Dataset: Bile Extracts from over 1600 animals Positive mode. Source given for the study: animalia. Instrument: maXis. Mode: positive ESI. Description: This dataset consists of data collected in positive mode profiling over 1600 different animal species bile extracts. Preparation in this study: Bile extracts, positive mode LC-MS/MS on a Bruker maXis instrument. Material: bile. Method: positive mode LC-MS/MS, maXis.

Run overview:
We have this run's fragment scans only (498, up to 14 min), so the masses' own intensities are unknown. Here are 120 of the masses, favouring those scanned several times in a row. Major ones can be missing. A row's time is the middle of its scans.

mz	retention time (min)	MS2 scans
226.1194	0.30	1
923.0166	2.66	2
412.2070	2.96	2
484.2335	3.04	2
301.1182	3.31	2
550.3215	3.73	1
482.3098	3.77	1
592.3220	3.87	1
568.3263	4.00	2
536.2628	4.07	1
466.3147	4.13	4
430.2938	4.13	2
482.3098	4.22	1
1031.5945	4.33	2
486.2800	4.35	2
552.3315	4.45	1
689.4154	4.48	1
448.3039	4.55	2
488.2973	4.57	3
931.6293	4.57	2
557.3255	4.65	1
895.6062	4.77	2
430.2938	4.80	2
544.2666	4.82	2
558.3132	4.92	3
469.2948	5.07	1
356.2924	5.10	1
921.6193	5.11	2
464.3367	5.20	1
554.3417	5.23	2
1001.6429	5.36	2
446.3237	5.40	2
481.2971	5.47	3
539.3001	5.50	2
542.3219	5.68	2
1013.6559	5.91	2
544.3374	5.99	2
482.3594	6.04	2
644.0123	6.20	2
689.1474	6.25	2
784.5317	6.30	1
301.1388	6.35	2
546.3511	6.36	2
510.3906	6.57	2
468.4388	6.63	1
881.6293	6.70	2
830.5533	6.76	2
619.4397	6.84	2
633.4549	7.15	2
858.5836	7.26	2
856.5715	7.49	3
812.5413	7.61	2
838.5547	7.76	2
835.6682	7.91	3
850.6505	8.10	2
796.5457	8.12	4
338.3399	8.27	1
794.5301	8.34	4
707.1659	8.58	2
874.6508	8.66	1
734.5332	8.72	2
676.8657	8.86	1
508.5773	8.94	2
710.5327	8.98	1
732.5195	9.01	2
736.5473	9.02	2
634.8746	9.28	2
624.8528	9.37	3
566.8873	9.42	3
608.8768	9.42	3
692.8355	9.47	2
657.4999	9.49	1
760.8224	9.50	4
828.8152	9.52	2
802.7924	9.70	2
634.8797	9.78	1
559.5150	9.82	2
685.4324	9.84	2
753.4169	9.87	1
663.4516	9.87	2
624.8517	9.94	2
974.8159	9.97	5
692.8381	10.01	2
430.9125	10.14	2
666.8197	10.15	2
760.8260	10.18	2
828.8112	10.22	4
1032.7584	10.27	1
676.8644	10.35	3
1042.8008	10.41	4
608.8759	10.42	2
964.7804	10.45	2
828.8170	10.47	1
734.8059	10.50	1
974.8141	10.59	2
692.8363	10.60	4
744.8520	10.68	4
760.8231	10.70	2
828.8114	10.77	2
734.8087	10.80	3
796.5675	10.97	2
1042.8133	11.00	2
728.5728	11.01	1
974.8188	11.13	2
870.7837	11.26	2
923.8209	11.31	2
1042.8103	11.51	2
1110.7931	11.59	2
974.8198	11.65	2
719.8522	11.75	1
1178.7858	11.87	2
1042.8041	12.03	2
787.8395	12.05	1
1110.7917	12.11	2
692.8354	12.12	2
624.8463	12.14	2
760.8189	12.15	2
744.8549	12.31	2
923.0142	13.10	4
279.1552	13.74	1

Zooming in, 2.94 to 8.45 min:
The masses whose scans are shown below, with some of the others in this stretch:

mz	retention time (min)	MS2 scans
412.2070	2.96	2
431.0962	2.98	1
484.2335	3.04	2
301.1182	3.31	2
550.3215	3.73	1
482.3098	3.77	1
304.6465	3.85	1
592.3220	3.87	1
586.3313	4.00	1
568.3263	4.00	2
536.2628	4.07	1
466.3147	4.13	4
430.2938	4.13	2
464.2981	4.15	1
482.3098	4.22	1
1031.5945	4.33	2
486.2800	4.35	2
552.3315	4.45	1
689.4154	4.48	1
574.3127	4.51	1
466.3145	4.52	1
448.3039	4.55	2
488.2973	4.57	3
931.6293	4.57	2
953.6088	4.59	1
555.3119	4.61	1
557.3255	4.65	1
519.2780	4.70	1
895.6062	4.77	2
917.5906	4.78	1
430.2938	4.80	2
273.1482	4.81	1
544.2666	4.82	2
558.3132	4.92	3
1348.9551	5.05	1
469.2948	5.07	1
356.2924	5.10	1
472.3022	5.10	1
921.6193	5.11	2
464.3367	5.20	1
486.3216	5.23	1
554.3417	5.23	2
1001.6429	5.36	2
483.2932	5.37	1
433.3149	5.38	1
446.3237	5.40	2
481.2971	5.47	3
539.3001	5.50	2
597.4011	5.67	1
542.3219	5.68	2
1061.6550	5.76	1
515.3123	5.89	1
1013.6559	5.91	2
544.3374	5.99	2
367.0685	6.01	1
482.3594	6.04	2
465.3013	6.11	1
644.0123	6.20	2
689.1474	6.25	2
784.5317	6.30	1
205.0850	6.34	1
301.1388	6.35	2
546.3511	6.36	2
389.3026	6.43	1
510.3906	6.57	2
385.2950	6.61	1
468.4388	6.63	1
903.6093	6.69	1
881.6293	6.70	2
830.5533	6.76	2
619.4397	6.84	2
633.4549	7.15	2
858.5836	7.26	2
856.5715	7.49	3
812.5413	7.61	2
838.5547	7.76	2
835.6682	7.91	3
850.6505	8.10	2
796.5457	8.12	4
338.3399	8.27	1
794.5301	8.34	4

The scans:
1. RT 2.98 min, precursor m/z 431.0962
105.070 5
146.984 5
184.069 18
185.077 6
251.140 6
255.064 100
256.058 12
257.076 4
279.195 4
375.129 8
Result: Composition C21H19O10+; not identified further. This scan alone may not settle the call. Confidence 0.95.
Peak formulas, by exact mass:
- 105.070 = C8H9+
- 255.064 = C15H11O4+

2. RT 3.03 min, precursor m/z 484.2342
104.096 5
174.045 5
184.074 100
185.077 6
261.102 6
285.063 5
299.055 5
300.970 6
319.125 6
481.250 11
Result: Tentatively the lipid PC 12:1;O2 (C20H38NO10P, [M+H]+). This scan alone may not settle the call. Confidence 0.82.

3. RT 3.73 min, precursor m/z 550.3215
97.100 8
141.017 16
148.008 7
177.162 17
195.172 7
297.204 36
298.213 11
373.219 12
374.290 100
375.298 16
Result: Neutral losses: C6H8O6 to 374.290. By mass alone: 97.100 C7H13+.

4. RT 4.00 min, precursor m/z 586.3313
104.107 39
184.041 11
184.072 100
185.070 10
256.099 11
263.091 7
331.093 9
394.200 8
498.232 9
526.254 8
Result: Tentative composition C26H53NO11P+. Another ion of the same compound would help confirm this. Confidence 0.79.
Peak formulas, by exact mass:
- 104.107 = C5H14NO+
- 184.072 = C5H15NO4P+
- 263.091 = C14H15O5+
- 394.200 = C17H33NO7P+

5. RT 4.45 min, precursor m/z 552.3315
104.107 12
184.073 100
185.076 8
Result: Tentatively the lipid LPC 18:2;O2 (C26H50NO9P, [M+H]+). This scan alone may not settle the call. Confidence 0.68.
Peak formulas, by exact mass:
- 104.107 = C5H14NO+

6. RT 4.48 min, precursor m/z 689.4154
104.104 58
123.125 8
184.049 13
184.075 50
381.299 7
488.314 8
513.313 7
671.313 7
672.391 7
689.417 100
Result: Neutral losses: NH3 to 672.391.

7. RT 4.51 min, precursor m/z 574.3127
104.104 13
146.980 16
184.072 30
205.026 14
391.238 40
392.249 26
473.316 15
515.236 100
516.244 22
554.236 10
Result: Comes out with scan 5, and together they fit one molecule, C26H50NO9P, as [M+H]+ there and [M+Na]+ here. So this ion is probably C26H50NNaO9P+.
Peak formulas, by exact mass:
- 146.980 = C2H5NaO4P+
- 515.236 = C23H41NaO9P+

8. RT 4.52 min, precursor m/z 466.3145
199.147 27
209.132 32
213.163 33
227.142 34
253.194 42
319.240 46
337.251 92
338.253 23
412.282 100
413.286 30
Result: Formula C26H43NO6, ion [M+H]+. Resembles glycocholic acid (CC(CCC(=O)NCC(=O)O)C1CCC2C3C(O)CC4CC(O)CCC4(C)C3CC(O)C12C) but not peak for peak; possibly an isomer. Ambiguous: glycohyocholic acid (CC(CCC(=O)NCC(=O)O)C1CCC2C3C(O)C(O)C4CC(O)CCC4(C)C3CCC12C) fits too.
Peak formulas, by exact mass:
- 199.147 = C15H19+
- 209.132 = C16H17+
- 213.163 = C16H21+
- 227.142 = C16H19O+
- 253.194 = C19H25+
- 319.240 = C24H31+
- 337.251 = C24H33O+
- 412.282 = C26H38NO3+

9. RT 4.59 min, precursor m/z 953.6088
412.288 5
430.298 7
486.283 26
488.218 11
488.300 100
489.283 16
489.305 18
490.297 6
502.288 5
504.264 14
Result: Elutes with scan 8, and together they fit one molecule, C26H43NO6, as [M+H]+ there and [2M+Na]+ here. That would make the ion C52H86N2NaO12+.
Peak formulas, by exact mass:
- 412.288 = C19H42NO8+

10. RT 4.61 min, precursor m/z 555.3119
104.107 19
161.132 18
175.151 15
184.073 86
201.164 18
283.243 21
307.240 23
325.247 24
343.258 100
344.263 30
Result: By mass alone: 104.107 C5H14NO+. Commonly read as 104.107 (choline), though other structures fit.

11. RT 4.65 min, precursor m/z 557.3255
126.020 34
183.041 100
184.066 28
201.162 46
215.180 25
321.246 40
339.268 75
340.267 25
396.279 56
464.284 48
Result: Tentatively CC(CCC(=O)NCC(=O)NCCS(=O)(=O)O)C1CCC2C3CCC4CC(O)CCC4(C)C3CC(O)C12C or a related isomer (C28H48N2O7S, [M+H]+). Confidence 0.59.
Peak formulas, by exact mass:
- 126.020 = C2H8NO3S+
- 201.162 = C15H21+
- 321.246 = C17H37O3S+
- 340.267 = C20H38NOS+
- 464.284 = C26H42NO4S+
Structure candidates for C28H48N2O7S [M+H]+, most likely first:
- CC(CCC(=O)NCC(=O)NCCS(=O)(=O)O)C1CCC2C3CCC4CC(O)CCC4(C)C3CC(O)C12C: 0.16
- CC(CCC(=O)N(CCS(=O)(=O)O)CC(N)=O)C1CCC2C3CCC4CC(O)CCC4(C)C3CC(O)C12C: 0.06
- CC(CCC(=O)NCC(=O)NCCS(=O)(=O)O)C1CCC2C3C(O)CC4CC(O)CCC4(C)C3CCC12C (in silico): 0.04
- not listed: 0.74

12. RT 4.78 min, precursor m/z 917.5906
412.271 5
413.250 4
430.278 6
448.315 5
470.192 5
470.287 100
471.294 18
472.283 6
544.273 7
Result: Tentative composition C52H82N2NaO10+. Confidence 0.72.

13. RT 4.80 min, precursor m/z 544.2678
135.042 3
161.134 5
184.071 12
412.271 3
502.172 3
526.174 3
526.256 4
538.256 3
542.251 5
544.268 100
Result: Neutral losses: H2O to 526.256. Ranked ion formulas (unconfirmed): C28H43NNaO6S+, score 0.55; C25H47KNO7S+, score 0.11. The first would be C28H43NO6S as [M+Na]+. If C28H43NNaO6S+: assigned product ions: 526.256 C28H41NNaO5S+, 412.271 C22H38NO6+, 184.071 C10H11NNaO+, 161.134 C9H21S+.

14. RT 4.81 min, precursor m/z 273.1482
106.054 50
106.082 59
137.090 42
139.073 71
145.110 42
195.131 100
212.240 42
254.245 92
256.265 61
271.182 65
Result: Tentative composition C15H22NaO3+. Another ion of the same compound would help confirm this. Much of the strong signal is not assigned to this ion.

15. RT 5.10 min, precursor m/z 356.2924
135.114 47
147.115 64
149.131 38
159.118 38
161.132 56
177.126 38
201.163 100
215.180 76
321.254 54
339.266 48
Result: Tentative composition C24H38NO+. Confidence 0.69.
Peak formulas, by exact mass:
- 147.115 = C11H15+
- 149.131 = C11H17+
- 159.118 = C12H15+
- 161.132 = C12H17+
- 177.126 = C12H17O+
- 201.163 = C15H21+
- 215.180 = C16H23+
- 321.254 = C24H33+
- 339.266 = C24H35O+
Structure candidates for C24H41NO3 [M+H-2H2O]+, most likely first:
- CC(CCC(N)=O)C1CCC2C3C(O)CC4CC(O)CCC4(C)C3CCC12C: 0.23
- CC(CCC(N)=O)C1CCC2C3CC(O)C4CC(O)CCC4(C)C3CCC12C (in silico): 0.07
- not listed: 0.70

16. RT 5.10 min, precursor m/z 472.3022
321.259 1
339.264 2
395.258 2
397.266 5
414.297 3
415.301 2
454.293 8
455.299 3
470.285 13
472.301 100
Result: Composition C26H43NNaO5+; not identified further. Confidence 0.99.
Peak formulas, by exact mass:
- 397.266 = C24H38NaO3+
- 454.293 = C26H41NNaO4+
- 472.301 = C26H43NNaO5+ (precursor)

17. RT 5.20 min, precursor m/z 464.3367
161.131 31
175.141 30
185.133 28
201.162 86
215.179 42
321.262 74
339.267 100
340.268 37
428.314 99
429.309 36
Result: Likely Ala-DCA, CC(NC(=O)CCC(C)C1CCC2C3CCC4CC(O)CCC4(C)C3CC(O)C12C)C(=O)O or a close isomer (C27H45NO5, [M+H]+). Confidence 0.90.
Peak formulas, by exact mass:
- 161.131 = C12H17+
- 185.133 = C14H17+
- 201.162 = C15H21+
- 215.179 = C16H23+
- 321.262 = C17H37O5+
- 339.267 = C24H35O+
- 428.314 = C27H42NO3+

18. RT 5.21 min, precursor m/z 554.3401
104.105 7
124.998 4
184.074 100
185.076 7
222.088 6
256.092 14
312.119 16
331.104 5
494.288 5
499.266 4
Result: Likely formula C26H52NO9P ([M+H]+, ion C26H53NO9P+). Confidence 0.92.
Peak formulas, by exact mass:
- 104.105 = C5H14NO+
- 124.998 = C2H6O4P+
- 222.088 = C8H17NO4P+
- 256.092 = C8H19NO6P+
- 312.119 = C11H23NO7P+
- 494.288 = C23H45NO8P+
Structure candidates for C26H52NO9P [M+H]+, most likely first:
- CC(=O)OC(COCCCCCCCCCCCCCCCC(=O)O)COP(=O)([O-])OCC[N+](C)(C)C: 0.24
- CCCCCCCCC1OC1CCCCCCCC(=O)OCC(COP(=O)([O-])OCC[N+](C)(C)C)OO (in silico): 0.05
- not listed: 0.71

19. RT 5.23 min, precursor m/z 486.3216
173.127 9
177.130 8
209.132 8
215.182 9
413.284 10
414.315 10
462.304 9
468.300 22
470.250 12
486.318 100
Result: Elutes with scan 17, and the two masses fit one molecule, C27H45NO5, as [M+H]+ there and [M+Na]+ here. The ion is then C27H45NNaO5+.

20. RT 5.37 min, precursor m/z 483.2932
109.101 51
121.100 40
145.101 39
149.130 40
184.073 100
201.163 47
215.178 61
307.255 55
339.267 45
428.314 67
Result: By mass alone: 145.101 C11H13+, 109.101 C8H13+.

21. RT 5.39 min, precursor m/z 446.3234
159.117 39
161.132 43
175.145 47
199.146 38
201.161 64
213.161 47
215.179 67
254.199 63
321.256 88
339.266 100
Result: Likely Alanine conjugated chenodeoxycholic acid, CC(NC(=O)CCC(C)C1CCC2C3C(O)CC4CC(O)CCC4(C)C3CCC12C)C(=O)O or a close isomer (C27H45NO5, [M+H-H2O]+). Confidence 0.82. Likely class: Steroids and steroid derivatives.
Peak formulas, by exact mass:
- 159.117 = C12H15+
- 161.132 = C12H17+
- 175.145 = C13H19+
- 199.146 = C15H19+
- 201.161 = C15H21+
- 213.161 = C16H21+
- 215.179 = C16H23+
- 321.256 = C24H33+
- 339.266 = C24H35O+

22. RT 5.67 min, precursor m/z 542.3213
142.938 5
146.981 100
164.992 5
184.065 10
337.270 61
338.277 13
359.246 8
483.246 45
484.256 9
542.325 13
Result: Likely formula C26H50NO7P ([M+Na]+, ion C26H50NNaO7P+). Confidence 0.96.
Peak formulas, by exact mass:
- 146.981 = C2H5NaO4P+
- 164.992 = C2H7NaO5P+
- 483.246 = C23H41NaO7P+
- 542.325 = C26H50NNaO7P+ (precursor)

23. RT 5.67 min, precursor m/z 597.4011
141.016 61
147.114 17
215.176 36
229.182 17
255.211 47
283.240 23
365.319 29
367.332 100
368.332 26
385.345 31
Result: Tentative composition C33H57O9+. Another ion of the same compound would help confirm this. Confidence 0.75.
Peak formulas, by exact mass:
- 141.016 = C6H5O4+
- 215.176 = C16H23+
- 255.211 = C19H27+
- 283.240 = C21H31+
- 367.332 = C27H43+
- 385.345 = C27H45O+

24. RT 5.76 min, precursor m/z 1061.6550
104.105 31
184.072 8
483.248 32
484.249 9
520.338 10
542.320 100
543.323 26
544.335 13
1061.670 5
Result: Elutes with scan 22, and together they fit one molecule, C26H50NO7P, as [M+Na]+ there and [2M+Na]+ here. The ion is then C52H100N2NaO14P2+.

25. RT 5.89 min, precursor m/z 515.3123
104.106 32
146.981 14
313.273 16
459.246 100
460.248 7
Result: Neutral losses: C4H8 to 459.246. By mass alone: 104.106 C5H14NO+. Commonly read as 104.106 (choline), though other structures fit.

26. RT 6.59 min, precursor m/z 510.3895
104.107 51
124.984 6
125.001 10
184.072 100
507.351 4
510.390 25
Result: Probably LPC O-18:0, C26H56NO6P, as [M+H]+. Confidence 0.74.
Peak formulas, by exact mass:
- 104.107 = C5H14NO+
- 125.001 = C2H6O4P+
- 184.072 = C5H15NO4P+
- 510.390 = C26H57NO6P+ (precursor)

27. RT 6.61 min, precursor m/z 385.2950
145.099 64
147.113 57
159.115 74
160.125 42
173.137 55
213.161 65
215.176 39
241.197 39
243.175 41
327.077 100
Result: Unassigned.

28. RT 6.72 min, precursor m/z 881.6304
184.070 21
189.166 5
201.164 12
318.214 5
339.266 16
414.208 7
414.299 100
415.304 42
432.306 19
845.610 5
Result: Likely formula C52H84N2O9 ([M+H]+, ion C52H85N2O9+). Confidence 0.82. Likely class: Steroids and steroid derivatives.
Peak formulas, by exact mass:
- 201.164 = C15H21+
- 414.299 = C26H40NO3+
Structure candidates for C52H84N2O9 [M+H]+, most likely first:
- CC(CCC(=O)NCC(=O)OC1CCC2(C)C(C1)CC(O)C1C2CCC2(C)C(C(C)CCC(=O)NCC(=O)O)CCC12)C1CCC2C3C(O)CC4CC(O)CCC4(C)C3CCC12C: 0.58
- CC(CCC(=O)NCC(=O)O)C1CCC2C3C(O)CC4CC(OC(=O)CNC(=O)CCC(C)C5CCC6C7CCC8CC(O)CCC8(C)C7CC(O)C56C)CCC4(C)C3CCC12C: 0.10
- CC(CCC(=O)NCC(=O)OC1CCC2(C)C(CCC3C2CC(O)C2(C)C(C(C)CCC(=O)NCC(=O)O)CCC32)C1)C1CCC2C3CCC4CC(O)CCC4(C)C3CC(O)C12C: 0.03
- not listed: 0.29

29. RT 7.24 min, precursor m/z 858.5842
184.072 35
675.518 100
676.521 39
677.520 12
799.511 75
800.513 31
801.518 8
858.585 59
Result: Likely formula C46H84NO11P ([M+H]+, ion C46H85NO11P+). This scan alone may not settle the call. Confidence 0.74.
Peak formulas, by exact mass:
- 184.072 = C5H15NO4P+
- 799.511 = C43H76O11P+
- 858.585 = C46H85NO11P+ (precursor)

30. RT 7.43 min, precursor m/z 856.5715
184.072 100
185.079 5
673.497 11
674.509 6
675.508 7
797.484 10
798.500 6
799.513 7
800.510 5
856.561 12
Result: Tentative composition C46H83NO11P+. Confidence 0.59.
Peak formulas, by exact mass:
- 184.072 = C5H15NO4P+
- 185.079 = C9H13O4+
- 799.513 = C43H76O11P+
- 800.510 = C42H75NO11P+
- 856.561 = C46H83NO11P+ (precursor)

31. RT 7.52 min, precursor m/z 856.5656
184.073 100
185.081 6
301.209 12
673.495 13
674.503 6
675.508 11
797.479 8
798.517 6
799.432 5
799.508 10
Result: Tentatively CCC=CCC=CCC=CCCCCCCCC(=O)OCC(COP(=O)([O-])OCC[N+](C)(C)C)OC(=O)CCCCCCC1C(O)CC(O)C1C=CC(O)CCCCC or a related isomer (C46H82NO11P, [M+H]+). Confidence 0.50.
Peak formulas, by exact mass:
- 185.081 = C9H13O4+
- 798.517 = C43H77NO10P+
- 799.508 = C43H76O11P+

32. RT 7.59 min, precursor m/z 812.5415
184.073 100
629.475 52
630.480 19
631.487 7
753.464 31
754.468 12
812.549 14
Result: Tentative composition C42H80NNaO10P+. Confidence 0.62.
Peak formulas, by exact mass:
- 753.464 = C39H71NaO10P+

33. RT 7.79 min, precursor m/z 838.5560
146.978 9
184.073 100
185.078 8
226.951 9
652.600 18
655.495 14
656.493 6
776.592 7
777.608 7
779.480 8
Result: Probably PC 38:6;O2, C46H80NO10P, as [M+H]+. Confidence 0.76.
Peak formulas, by exact mass:
- 652.600 = C44H78NO2+
- 779.480 = C43H72O10P+

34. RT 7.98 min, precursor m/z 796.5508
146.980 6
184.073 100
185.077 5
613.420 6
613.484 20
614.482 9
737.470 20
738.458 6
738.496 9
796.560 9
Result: Tentative composition C44H79NO9P+. This scan alone may not settle the call. Confidence 0.59.
Peak formulas, by exact mass:
- 613.420 = C34H62O7P+
- 737.470 = C41H70O9P+
- 738.458 = C40H69NO9P+
- 738.496 = C41H73NO8P+

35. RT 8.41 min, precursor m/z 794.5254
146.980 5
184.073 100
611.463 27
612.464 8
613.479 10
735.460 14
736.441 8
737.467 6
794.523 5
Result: Tentative composition C42H78NNaO9P+. Another ion of the same compound would help confirm this. Confidence 0.55.
Peak formulas, by exact mass:
- 146.980 = C2H5NaO4P+
- 735.460 = C39H69NaO9P+
- 736.441 = C38H68NNaO9P+
- 737.467 = C39H71NaO9P+
- 794.523 = C42H78NNaO9P+ (precursor)

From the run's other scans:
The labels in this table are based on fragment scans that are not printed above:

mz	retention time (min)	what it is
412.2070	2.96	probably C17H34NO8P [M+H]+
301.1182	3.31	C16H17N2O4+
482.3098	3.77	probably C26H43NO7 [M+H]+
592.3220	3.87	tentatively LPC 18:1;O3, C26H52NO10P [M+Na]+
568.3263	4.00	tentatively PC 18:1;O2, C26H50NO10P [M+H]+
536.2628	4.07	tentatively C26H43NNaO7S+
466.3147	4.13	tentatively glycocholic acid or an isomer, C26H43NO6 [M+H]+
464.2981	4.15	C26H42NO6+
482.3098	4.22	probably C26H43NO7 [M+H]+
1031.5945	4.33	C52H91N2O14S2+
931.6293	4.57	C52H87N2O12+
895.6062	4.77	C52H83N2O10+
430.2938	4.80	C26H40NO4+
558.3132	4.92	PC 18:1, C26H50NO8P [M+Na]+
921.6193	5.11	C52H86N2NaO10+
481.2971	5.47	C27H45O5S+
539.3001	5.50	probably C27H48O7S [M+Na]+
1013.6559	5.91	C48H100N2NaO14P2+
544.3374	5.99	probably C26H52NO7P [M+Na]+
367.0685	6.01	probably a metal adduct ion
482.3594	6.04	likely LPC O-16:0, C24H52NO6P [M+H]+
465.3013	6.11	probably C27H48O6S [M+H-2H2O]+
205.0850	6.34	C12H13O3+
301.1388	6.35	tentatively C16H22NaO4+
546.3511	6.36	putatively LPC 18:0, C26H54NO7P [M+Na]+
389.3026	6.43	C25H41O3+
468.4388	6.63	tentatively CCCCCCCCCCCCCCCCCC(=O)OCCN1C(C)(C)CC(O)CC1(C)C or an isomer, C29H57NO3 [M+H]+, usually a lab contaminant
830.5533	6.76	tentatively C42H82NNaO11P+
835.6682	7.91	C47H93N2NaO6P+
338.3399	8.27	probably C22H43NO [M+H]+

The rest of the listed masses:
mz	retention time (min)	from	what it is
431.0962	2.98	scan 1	probably C21H19O10+
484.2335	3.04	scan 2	tentatively PC 12:1;O2, C20H38NO10P [M+H]+
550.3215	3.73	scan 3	unknown
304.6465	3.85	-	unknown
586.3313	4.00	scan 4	tentatively C26H53NO11P+
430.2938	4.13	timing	probably [M+H-2H2O]+ of the molecule that gives 466.3147 (tentatively glycocholic acid or an isomer)
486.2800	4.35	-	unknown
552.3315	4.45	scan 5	tentatively LPC 18:2;O2, C26H50NO9P [M+H]+
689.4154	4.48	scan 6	unknown
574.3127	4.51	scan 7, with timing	probably [M+Na]+ of the molecule that gives 552.3315 (tentatively LPC 18:2;O2)
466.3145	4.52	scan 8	tentatively glycocholic acid or an isomer, C26H43NO6 [M+H]+
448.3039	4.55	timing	probably [M+H-H2O]+ of the molecule that gives 466.3145 (tentatively glycocholic acid or an isomer)
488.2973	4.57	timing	probably [M+Na]+ of the molecule that gives 466.3145 (tentatively glycocholic acid or an isomer)
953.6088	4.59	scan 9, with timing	probably [2M+Na]+ of the molecule that gives 466.3145 (tentatively glycocholic acid or an isomer)
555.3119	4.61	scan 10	unknown
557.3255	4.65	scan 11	tentatively CC(CCC(=O)NCC(=O)NCCS(=O)(=O)O)C1CCC2C3CCC4CC(O)CCC4(C)C3CC(O)C12C or an isomer, C28H48N2O7S [M+H]+
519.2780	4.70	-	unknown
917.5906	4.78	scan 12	tentatively C52H82N2NaO10+
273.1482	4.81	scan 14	tentatively C15H22NaO3+ (the spectrum may be mixed)
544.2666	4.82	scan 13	unknown
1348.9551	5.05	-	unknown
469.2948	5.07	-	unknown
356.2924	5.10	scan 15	tentatively C24H38NO+
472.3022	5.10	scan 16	C26H43NNaO5+
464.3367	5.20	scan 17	likely Ala-DCA or an isomer, C27H45NO5 [M+H]+
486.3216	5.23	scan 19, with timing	probably [M+Na]+ of the molecule that gives 464.3367 (likely Ala-DCA or an isomer)
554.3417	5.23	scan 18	probably C26H52NO9P [M+H]+
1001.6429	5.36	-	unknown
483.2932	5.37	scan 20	unknown
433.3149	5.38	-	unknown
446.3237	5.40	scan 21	likely Alanine conjugated chenodeoxycholic acid or an isomer, C27H45NO5 [M+H-H2O]+
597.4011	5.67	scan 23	tentatively C33H57O9+
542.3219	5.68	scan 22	probably C26H50NO7P [M+Na]+
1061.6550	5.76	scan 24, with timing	probably [2M+Na]+ of the molecule that gives 542.3219 (C26H50NO7P)
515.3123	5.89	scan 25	unknown
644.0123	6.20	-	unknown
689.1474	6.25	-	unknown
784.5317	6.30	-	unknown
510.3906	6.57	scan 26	likely LPC O-18:0, C26H56NO6P [M+H]+
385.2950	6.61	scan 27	unknown
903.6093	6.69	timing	probably [M+Na]+ of the molecule that gives 881.6293 (C52H84N2O9)
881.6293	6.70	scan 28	probably C52H84N2O9 [M+H]+
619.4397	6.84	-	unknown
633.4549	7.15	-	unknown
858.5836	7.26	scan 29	probably C46H84NO11P [M+H]+
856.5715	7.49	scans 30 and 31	tentatively CCC=CCC=CCC=CCCCCCCCC(=O)OCC(COP(=O)([O-])OCC[N+](C)(C)C)OC(=O)CCCCCCC1C(O)CC(O)C1C=CC(O)CCCCC or an isomer, C46H82NO11P [M+H]+
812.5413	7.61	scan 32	tentatively C42H80NNaO10P+
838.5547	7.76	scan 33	likely PC 38:6;O2, C46H80NO10P [M+H]+
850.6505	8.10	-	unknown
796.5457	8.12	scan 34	tentatively C44H79NO9P+
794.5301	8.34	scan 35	tentatively C42H78NNaO9P+

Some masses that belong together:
- At 4.13 min, 2 masses probably come from one molecule, tentatively glycocholic acid or an isomer (C26H43NO6): 466.3147 [M+H]+ and 430.2938 [M+H-2H2O]+.
- At 4.45 min, 2 masses probably come from one molecule, tentatively LPC 18:2;O2 (C26H50NO9P): 552.3315 [M+H]+ and 574.3127 [M+Na]+.
- At 4.52 min, 4 masses probably come from one molecule, tentatively glycocholic acid or an isomer (C26H43NO6): 466.3145 [M+H]+, 488.2973 [M+Na]+, 448.3039 [M+H-H2O]+ and 953.6088 [2M+Na]+.
- At 5.20 min, 2 masses probably come from one molecule, likely Ala-DCA or an isomer (C27H45NO5): 464.3367 [M+H]+ and 486.3216 [M+Na]+.
- At 5.68 min, 2 masses probably come from one molecule, C26H50NO7P: 542.3219 [M+Na]+ and 1061.6550 [2M+Na]+.
- At 6.70 min, 2 masses probably come from one molecule, C52H84N2O9: 881.6293 [M+H]+ and 903.6093 [M+Na]+.